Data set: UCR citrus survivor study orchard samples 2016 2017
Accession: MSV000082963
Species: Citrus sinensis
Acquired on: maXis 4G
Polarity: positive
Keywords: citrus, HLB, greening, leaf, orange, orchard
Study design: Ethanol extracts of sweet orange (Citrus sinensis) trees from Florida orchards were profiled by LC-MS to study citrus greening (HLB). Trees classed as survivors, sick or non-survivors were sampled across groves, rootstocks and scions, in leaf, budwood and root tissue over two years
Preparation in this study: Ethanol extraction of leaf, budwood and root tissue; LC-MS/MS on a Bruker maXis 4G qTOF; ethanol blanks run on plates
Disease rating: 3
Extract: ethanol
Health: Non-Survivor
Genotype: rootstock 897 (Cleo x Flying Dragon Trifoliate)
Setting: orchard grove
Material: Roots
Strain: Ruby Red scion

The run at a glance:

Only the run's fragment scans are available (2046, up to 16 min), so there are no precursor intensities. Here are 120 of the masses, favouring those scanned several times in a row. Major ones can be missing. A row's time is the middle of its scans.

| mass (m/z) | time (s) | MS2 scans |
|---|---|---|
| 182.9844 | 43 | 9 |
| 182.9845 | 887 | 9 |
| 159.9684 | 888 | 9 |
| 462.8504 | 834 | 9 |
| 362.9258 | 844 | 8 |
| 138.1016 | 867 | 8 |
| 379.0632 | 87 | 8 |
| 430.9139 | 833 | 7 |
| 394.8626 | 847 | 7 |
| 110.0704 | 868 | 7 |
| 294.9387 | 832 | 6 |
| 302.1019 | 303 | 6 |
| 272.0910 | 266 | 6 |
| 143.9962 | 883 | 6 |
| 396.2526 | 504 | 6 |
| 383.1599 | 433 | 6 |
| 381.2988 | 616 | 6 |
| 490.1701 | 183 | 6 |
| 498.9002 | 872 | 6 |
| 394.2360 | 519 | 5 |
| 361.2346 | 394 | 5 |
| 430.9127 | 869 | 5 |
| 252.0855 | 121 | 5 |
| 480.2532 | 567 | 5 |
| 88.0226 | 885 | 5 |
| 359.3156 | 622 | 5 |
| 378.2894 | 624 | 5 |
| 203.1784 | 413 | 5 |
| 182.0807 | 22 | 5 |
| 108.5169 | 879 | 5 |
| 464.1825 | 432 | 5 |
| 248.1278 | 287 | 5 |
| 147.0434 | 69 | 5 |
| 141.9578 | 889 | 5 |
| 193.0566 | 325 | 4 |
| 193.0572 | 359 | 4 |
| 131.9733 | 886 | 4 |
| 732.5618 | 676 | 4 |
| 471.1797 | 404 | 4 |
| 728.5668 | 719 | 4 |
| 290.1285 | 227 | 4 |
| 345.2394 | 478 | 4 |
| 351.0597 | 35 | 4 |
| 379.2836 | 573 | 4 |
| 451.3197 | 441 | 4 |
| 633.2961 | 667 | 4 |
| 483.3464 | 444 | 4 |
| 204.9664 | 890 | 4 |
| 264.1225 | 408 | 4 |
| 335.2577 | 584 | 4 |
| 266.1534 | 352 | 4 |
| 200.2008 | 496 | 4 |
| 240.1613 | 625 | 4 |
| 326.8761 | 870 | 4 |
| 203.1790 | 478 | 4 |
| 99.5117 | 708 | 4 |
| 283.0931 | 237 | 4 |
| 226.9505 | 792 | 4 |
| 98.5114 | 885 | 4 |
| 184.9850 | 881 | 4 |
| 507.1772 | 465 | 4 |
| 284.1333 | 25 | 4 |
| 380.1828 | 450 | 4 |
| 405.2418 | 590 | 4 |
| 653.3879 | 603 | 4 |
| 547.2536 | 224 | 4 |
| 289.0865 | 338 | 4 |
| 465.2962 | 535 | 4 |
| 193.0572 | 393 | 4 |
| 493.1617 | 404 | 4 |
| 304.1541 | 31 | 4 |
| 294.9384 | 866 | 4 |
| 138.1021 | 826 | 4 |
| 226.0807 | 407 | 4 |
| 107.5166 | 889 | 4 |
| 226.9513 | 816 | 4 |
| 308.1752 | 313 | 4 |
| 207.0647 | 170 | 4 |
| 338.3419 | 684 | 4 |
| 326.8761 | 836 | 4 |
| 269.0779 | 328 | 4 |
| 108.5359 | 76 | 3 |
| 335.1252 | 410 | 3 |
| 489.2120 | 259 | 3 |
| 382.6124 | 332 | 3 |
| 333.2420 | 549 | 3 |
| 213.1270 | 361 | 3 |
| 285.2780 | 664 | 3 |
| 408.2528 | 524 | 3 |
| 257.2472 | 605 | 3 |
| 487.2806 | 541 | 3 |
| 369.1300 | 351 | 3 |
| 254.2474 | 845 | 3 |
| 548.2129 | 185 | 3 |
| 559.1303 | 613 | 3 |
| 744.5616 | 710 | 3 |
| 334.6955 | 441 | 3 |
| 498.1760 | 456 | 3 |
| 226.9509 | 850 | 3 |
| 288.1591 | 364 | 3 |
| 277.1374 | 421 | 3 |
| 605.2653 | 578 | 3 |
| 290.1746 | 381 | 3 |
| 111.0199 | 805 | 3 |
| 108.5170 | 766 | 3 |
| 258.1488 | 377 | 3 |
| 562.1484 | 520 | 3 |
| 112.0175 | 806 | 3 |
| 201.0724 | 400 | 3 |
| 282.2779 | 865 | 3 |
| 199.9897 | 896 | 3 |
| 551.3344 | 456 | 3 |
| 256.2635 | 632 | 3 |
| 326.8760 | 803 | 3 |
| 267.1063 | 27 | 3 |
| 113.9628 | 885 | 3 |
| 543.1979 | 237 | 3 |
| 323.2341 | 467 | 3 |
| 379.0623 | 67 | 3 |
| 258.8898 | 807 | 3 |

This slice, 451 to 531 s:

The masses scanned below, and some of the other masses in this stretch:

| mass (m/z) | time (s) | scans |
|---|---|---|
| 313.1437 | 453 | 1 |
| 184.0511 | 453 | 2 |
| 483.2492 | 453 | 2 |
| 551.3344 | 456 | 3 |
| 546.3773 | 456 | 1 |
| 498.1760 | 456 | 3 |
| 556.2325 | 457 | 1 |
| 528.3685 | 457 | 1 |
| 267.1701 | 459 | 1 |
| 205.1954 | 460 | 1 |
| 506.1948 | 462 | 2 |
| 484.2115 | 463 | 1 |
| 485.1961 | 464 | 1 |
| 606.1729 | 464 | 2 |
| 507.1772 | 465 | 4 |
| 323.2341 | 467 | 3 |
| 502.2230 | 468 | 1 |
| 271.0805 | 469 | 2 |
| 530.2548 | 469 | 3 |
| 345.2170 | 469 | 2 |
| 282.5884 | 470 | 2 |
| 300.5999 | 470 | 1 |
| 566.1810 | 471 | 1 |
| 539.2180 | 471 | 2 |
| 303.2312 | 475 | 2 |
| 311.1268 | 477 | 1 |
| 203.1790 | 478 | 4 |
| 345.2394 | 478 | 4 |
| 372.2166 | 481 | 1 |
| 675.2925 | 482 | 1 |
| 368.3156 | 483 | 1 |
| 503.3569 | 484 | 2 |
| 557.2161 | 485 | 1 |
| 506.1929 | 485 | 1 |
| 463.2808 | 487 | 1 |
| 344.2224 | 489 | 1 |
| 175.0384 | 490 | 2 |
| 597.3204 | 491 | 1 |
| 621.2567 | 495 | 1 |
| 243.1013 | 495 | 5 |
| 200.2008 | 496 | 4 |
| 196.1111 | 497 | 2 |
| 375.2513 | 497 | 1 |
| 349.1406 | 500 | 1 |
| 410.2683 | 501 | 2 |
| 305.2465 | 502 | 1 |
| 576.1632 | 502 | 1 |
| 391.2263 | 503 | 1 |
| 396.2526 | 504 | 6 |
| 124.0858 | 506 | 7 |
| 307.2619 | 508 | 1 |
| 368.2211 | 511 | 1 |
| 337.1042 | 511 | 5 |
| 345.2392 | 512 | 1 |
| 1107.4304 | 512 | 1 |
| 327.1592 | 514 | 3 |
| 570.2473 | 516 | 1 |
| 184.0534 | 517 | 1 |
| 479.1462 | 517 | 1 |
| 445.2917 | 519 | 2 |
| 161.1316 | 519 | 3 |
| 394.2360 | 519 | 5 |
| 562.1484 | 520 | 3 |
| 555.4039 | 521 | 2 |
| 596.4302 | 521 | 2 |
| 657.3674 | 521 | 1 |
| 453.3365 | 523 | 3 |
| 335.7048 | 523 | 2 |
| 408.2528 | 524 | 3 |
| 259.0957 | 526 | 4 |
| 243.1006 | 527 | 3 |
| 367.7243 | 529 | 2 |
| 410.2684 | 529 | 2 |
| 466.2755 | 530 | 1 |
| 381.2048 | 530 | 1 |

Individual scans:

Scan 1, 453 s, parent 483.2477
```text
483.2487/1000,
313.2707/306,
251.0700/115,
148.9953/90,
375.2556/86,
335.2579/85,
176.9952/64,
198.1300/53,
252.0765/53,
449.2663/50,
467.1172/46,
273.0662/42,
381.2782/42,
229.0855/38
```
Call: Ion formula C23H41NaO7P+; adduct and structure open. This ion alone may not settle the call.

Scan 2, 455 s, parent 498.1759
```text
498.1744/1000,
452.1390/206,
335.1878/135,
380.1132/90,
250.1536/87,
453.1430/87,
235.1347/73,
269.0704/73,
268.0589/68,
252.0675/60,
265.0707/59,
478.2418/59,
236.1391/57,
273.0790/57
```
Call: No annotation.

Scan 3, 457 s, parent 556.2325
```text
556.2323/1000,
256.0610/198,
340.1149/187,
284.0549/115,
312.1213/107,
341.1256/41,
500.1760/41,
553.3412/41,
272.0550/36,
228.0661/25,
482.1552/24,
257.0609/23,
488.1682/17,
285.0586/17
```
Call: Ranked ion formulas (unconfirmed): C26H39NO10P+ 0.18.

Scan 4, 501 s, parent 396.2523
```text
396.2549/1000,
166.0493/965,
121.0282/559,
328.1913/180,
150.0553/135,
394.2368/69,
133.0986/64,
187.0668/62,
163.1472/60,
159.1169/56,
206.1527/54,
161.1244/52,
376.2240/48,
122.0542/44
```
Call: Tentative composition C25H34NO3+. (p = 0.89).
Fragment ions: 121.0282 C7H5O2+ | 150.0553 C8H8NO2+ | 159.1169 C12H15+ | 163.1472 C12H19+ | 166.0493 C8H8NO3+ | 206.1527 C13H20NO+ | 328.1913 C20H26NO3+ (loss of C5H8) | 396.2549 C25H34NO3+ precursor

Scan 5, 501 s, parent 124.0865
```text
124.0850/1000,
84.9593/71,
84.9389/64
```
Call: Tentative composition C6H10N3+. A better scan would help confirm this.

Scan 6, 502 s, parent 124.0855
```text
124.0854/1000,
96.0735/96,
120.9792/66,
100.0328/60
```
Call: Reads as inorganic or metal-containing ion. A better scan would help confirm this. (p = 0.62)

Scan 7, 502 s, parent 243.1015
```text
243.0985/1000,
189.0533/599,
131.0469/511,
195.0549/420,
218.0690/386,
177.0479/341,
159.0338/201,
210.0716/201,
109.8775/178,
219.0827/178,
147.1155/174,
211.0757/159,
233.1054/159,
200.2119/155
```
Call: Tentative composition C15H15O3+. Some main peaks are unassigned, so the spectrum may be mixed.

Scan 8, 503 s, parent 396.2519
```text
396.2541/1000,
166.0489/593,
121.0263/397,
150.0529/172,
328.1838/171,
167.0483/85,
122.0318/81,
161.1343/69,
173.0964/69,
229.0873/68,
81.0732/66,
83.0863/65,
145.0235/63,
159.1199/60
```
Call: Tentative composition C25H34NO3+. A better scan would help confirm this. (p = 0.88).
Fragment ions: 83.0863 C6H11+ | 150.0529 C8H8NO2+ | 166.0489 C8H8NO3+ | 167.0483 C12H7O+ | 173.0964 C12H13O+ | 396.2541 C25H34NO3+ precursor

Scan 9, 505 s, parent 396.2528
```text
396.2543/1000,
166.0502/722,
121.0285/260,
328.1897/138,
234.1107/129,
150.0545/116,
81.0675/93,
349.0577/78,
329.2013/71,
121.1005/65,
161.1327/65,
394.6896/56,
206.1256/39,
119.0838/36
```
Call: Tentative composition C25H34NO3+. (p = 0.89).
Fragment ions: 119.0838 C9H11+ | 121.0285 C7H5O2+ | 121.1005 C9H13+ | 150.0545 C8H8NO2+ | 161.1327 C12H17+ | 166.0502 C8H8NO3+ | 234.1107 C13H16NO3+ | 328.1897 C20H26NO3+ (loss of C5H8) | 396.2543 C25H34NO3+ precursor

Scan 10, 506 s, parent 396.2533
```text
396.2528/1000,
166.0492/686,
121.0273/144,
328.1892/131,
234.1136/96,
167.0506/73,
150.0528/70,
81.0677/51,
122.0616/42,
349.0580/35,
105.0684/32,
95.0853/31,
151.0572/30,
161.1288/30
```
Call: Tentative composition C25H34NO3+. (p = 0.89).
Fragment ions: 95.0853 C7H11+ | 105.0684 C8H9+ | 121.0273 C7H5O2+ | 166.0492 C8H8NO3+ | 234.1136 C13H16NO3+ | 328.1892 C20H26NO3+ (loss of C5H8) | 396.2528 C25H34NO3+ precursor

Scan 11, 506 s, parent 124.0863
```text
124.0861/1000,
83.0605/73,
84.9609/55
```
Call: Ion formula C6H10N3+; adduct and structure open. A better scan would help confirm this. (p = 0.90).
Fragment ions: 83.0605 C4H7N2+ (loss of C2H3N) | 124.0861 C6H10N3+ precursor

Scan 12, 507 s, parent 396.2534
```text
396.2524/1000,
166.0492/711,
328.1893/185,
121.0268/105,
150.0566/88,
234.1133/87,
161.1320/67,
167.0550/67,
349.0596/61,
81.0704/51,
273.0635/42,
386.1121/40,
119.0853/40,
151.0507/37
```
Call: Tentative composition C25H34NO3+. (p = 0.89).
Fragment ions: 81.0704 C6H9+ | 119.0853 C9H11+ | 121.0268 C7H5O2+ | 161.1320 C12H17+ | 166.0492 C8H8NO3+ | 234.1133 C13H16NO3+ | 328.1893 C20H26NO3+ (loss of C5H8) | 396.2524 C25H34NO3+ precursor

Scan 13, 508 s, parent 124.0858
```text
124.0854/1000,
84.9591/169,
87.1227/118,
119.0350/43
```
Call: Tentative composition C6H10N3+. A better scan would help confirm this.

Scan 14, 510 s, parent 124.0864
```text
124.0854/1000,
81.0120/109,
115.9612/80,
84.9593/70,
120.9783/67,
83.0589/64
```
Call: Tentative composition C6H10N3+. A better scan would help confirm this.

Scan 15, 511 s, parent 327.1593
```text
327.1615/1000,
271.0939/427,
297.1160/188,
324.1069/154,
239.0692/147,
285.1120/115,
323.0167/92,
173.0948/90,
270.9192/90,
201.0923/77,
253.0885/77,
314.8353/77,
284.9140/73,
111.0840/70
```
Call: Neutral losses: C3H6 to 285.1120, C4H8 to 271.0939.

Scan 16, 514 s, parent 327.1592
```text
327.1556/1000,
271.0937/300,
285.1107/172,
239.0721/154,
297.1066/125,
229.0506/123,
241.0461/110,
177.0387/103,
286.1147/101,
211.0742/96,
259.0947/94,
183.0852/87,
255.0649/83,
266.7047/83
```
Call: Ion formula C20H23O4+; adduct and structure open.

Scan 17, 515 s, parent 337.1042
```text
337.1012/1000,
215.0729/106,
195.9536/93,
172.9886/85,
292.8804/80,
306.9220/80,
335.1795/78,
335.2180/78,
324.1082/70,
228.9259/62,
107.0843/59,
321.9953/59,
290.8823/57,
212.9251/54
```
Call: Tentative composition C18H18NaO5+. A better scan would help confirm this.

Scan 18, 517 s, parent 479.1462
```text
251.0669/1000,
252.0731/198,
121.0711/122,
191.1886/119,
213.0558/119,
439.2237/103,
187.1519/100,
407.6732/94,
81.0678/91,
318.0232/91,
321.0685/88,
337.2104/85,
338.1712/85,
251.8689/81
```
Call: C28H24NaO6+; most likely C14H12O3 as [2M+Na]+. No structure assigned. This ion alone may not settle the call. (p = 0.80).
Fragment ions: 251.0669 C14H12NaO3+

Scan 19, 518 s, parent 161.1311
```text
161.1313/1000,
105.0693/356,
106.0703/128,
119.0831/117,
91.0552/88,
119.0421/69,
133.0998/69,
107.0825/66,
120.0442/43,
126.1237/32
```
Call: Tentative composition C12H17+. A better scan would help confirm this. (p = 0.87).
Fragment ions: 91.0552 C7H7+ (loss of C5H10) | 105.0693 C8H9+ (loss of C4H8) | 133.0998 C10H13+ (loss of C2H4) | 161.1313 C12H17+ precursor

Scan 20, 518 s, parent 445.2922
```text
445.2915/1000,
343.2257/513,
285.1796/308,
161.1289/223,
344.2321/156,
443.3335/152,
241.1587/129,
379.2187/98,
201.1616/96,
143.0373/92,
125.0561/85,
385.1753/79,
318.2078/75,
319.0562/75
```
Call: C25H42NaO5+; most likely C25H42O5 as [M+Na]+. No structure assigned. A better scan would help confirm this. (p = 0.87).
Fragment ions: 125.0561 C5H10NaO2+ | 241.1587 C17H21O+ | 285.1796 C17H26NaO2+ | 445.2915 C25H42NaO5+ precursor

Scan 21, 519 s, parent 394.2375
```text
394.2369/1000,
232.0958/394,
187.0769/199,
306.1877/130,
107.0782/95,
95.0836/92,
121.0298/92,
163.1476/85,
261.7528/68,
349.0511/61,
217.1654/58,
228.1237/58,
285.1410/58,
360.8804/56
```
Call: Low-mass fragments fit 163.1476 C12H19+.

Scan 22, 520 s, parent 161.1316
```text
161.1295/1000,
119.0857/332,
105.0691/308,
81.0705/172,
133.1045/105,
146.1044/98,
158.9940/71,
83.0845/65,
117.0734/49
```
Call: Possibly a dimer of the ion at 81.0705. Neutral losses: C4H8 to 105.0691, C6H6 to 83.0845. Ranked ion formulas (unconfirmed): C12H17+ 0.66. If C12H17+: assigned product ions: 119.0857 C9H11+, 105.0691 C8H9+, 83.0845 C6H11+, 81.0705 C6H9+.

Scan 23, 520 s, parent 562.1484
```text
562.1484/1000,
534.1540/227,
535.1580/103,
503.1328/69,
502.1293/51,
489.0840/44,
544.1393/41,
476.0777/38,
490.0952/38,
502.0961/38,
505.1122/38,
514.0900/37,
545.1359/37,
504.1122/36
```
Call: C33H24NO8+; most likely C33H23NO8 as [M+H]+. No structure assigned. (p = 0.78).
Fragment ions: 502.1293 C31H20NO6+ (loss of C2H4O2) | 514.0900 C31H16NO7+ | 534.1540 C32H24NO7+ (loss of CO) | 544.1393 C33H22NO7+ (loss of H2O) | 562.1484 C33H24NO8+ precursor

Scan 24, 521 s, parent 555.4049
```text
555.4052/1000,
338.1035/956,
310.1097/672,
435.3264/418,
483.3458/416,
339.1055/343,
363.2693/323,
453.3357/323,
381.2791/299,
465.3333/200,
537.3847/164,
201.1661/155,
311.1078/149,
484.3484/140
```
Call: C35H55O5+; most likely C35H58O7 as [M+H-2H2O]+. No structure assigned.

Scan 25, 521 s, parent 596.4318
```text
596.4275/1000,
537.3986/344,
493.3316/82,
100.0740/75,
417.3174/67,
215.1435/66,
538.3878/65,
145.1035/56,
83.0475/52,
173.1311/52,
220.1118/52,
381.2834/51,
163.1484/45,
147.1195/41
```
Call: Low-mass fragments fit 163.1484 C12H19+.

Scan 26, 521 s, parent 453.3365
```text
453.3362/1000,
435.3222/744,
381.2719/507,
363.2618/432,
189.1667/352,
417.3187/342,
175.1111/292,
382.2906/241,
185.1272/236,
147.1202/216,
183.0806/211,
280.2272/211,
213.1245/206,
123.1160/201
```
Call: Tentative composition C30H45O3+. Some main peaks are unassigned, so the spectrum may be mixed.

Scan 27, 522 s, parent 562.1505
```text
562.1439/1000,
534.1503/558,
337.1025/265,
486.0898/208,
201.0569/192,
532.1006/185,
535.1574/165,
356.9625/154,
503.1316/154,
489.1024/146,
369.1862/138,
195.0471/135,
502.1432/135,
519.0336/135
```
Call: Tentative composition C33H24NO8+. A better scan would help confirm this.

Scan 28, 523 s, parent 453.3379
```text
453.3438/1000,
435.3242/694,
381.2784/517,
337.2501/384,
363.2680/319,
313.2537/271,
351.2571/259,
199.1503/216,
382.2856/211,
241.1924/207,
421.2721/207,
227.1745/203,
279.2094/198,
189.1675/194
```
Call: Neutral losses: H2O to 435.3242.

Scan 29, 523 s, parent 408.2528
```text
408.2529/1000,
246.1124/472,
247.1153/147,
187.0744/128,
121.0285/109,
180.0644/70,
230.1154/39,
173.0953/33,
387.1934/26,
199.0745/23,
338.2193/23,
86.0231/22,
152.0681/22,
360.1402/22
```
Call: Ranked ion formulas (unconfirmed): C23H38NO3S+ 0.08.

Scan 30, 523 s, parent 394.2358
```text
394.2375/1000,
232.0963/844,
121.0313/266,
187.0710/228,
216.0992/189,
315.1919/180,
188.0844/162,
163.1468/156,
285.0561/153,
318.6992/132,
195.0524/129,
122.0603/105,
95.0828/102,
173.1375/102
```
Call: Low-mass fragments fit 173.1375 C7H17N4O+.

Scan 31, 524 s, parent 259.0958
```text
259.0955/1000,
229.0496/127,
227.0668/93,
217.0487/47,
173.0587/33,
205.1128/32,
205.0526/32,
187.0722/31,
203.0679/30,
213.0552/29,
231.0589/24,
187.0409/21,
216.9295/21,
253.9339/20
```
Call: C15H15O4+; most likely C15H14O4 as [M+H]+. No structure assigned.

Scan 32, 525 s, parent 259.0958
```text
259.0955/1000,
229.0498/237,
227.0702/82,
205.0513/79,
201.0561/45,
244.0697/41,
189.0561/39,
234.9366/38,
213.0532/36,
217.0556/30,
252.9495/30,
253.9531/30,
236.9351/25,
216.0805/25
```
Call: C15H15O4+; most likely C15H14O4 as [M+H]+. No structure assigned.

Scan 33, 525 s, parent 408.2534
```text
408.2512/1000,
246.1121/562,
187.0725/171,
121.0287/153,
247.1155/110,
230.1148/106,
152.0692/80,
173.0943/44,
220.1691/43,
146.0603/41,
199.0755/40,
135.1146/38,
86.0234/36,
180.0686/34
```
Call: Low-mass fragments fit 86.0234 C3H4NO2+.

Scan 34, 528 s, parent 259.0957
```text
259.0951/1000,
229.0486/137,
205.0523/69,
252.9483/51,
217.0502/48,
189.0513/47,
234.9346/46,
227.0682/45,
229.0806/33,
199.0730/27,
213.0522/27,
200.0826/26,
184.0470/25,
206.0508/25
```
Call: C15H15O4+; most likely C15H14O4 as [M+H]+. No structure assigned.

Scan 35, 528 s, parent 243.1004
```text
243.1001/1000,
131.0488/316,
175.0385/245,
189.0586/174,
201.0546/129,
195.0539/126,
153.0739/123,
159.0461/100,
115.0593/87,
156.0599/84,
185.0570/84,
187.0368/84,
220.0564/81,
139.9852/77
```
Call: Tentative composition C15H15O3+.

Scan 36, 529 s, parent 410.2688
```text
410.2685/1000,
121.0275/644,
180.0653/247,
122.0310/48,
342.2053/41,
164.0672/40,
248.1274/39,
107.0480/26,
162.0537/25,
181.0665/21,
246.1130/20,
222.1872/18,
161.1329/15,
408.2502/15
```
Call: Tentative composition C26H36NO3+. (p = 0.81).
Fragment ions: 107.0480 C7H7O+ | 121.0275 C7H5O2+ | 180.0653 C9H10NO3+ | 248.1274 C14H18NO3+ | 342.2053 C21H28NO3+ (loss of C5H8) | 410.2685 C26H36NO3+ precursor

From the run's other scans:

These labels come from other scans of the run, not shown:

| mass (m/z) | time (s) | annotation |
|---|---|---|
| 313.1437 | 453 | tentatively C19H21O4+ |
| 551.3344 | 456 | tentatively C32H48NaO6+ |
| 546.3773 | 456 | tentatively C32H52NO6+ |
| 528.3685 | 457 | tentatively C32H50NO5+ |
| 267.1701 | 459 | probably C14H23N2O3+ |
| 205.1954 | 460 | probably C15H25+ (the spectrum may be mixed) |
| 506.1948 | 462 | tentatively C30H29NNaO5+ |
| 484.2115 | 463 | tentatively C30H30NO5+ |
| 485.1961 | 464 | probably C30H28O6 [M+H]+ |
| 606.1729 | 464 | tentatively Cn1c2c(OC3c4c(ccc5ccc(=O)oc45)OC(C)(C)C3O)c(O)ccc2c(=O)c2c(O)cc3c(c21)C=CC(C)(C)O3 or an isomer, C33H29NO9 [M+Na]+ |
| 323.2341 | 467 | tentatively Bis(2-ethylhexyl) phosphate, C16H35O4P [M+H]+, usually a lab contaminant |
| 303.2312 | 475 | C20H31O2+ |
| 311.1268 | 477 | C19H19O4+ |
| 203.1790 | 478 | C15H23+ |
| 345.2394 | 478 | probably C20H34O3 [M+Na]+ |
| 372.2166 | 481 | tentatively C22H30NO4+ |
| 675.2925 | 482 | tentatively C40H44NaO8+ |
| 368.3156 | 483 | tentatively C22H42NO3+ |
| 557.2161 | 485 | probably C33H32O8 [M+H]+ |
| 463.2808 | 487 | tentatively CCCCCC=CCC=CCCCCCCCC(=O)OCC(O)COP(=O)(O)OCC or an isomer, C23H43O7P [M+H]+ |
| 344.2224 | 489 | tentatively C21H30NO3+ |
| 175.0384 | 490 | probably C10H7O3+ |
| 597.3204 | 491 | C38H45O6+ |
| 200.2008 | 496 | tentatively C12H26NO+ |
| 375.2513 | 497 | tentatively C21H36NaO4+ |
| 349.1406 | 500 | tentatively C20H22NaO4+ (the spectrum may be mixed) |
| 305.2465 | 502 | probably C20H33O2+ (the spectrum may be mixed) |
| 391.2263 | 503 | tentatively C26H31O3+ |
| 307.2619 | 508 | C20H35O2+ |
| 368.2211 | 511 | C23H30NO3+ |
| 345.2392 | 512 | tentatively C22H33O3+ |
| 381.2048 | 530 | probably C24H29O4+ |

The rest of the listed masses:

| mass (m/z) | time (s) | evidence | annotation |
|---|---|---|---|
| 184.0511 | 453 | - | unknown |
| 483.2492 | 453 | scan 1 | probably C23H41NaO7P+ |
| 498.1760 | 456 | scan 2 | unknown |
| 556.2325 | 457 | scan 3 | unknown |
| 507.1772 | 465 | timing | probably [M+Na]+ of the molecule that gives 485.1961 (C30H28O6) |
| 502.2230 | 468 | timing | probably [M+NH4]+ of the molecule that gives 485.1961 (C30H28O6) |
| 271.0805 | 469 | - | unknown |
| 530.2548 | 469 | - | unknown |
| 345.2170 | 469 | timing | probably [M+Na]+ of the molecule that gives 323.2341 (tentatively Bis(2-ethylhexyl) phosphate), usually a lab contaminant |
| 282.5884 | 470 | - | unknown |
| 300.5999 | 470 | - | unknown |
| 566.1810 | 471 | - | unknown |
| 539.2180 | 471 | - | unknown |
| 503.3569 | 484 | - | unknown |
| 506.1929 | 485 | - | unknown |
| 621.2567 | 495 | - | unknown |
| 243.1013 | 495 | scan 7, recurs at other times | tentatively C15H15O3+ (the spectrum may be mixed) (perhaps background, or a peak's tail) |
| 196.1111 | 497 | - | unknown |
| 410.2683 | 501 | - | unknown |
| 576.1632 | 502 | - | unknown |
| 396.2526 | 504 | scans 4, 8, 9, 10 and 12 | tentatively C25H34NO3+ |
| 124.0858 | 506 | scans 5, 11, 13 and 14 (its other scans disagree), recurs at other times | tentatively C6H10N3+ (perhaps background, or a peak's tail) |
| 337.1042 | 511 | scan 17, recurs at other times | tentatively C18H18NaO5+ (perhaps background, or a peak's tail) |
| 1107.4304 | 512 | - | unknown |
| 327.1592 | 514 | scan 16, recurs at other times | probably C20H23O4+ (perhaps background, or a peak's tail) |
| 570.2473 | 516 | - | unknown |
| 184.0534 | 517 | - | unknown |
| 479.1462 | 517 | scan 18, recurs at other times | probably C14H12O3 [2M+Na]+ (perhaps background, or a peak's tail) |
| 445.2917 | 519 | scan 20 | probably C25H42O5 [M+Na]+ |
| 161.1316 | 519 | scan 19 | tentatively C12H17+ |
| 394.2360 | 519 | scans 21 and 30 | unknown |
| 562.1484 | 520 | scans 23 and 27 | probably C33H23NO8 [M+H]+ |
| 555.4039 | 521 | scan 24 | probably C35H58O7 [M+H-2H2O]+ |
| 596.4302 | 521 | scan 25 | unknown |
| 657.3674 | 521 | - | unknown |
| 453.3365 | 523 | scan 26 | tentatively C30H45O3+ (the spectrum may be mixed) |
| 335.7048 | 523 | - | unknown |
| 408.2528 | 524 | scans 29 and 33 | unknown |
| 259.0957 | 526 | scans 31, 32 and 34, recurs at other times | probably C15H14O4 [M+H]+ (perhaps background, or a peak's tail) |
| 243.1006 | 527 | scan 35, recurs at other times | tentatively C15H15O3+ (perhaps background, or a peak's tail) |
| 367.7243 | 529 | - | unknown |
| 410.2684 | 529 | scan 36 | tentatively C26H36NO3+ |
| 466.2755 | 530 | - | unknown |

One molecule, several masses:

- At 464 s, 3 masses probably come from one molecule, C30H28O6: 485.1961 [M+H]+, 507.1772 [M+Na]+ and 502.2230 [M+NH4]+.
- At 467 s, 2 masses probably come from one molecule, tentatively Bis(2-ethylhexyl) phosphate (C16H35O4P), usually a lab contaminant: 323.2341 [M+H]+ and 345.2170 [M+Na]+.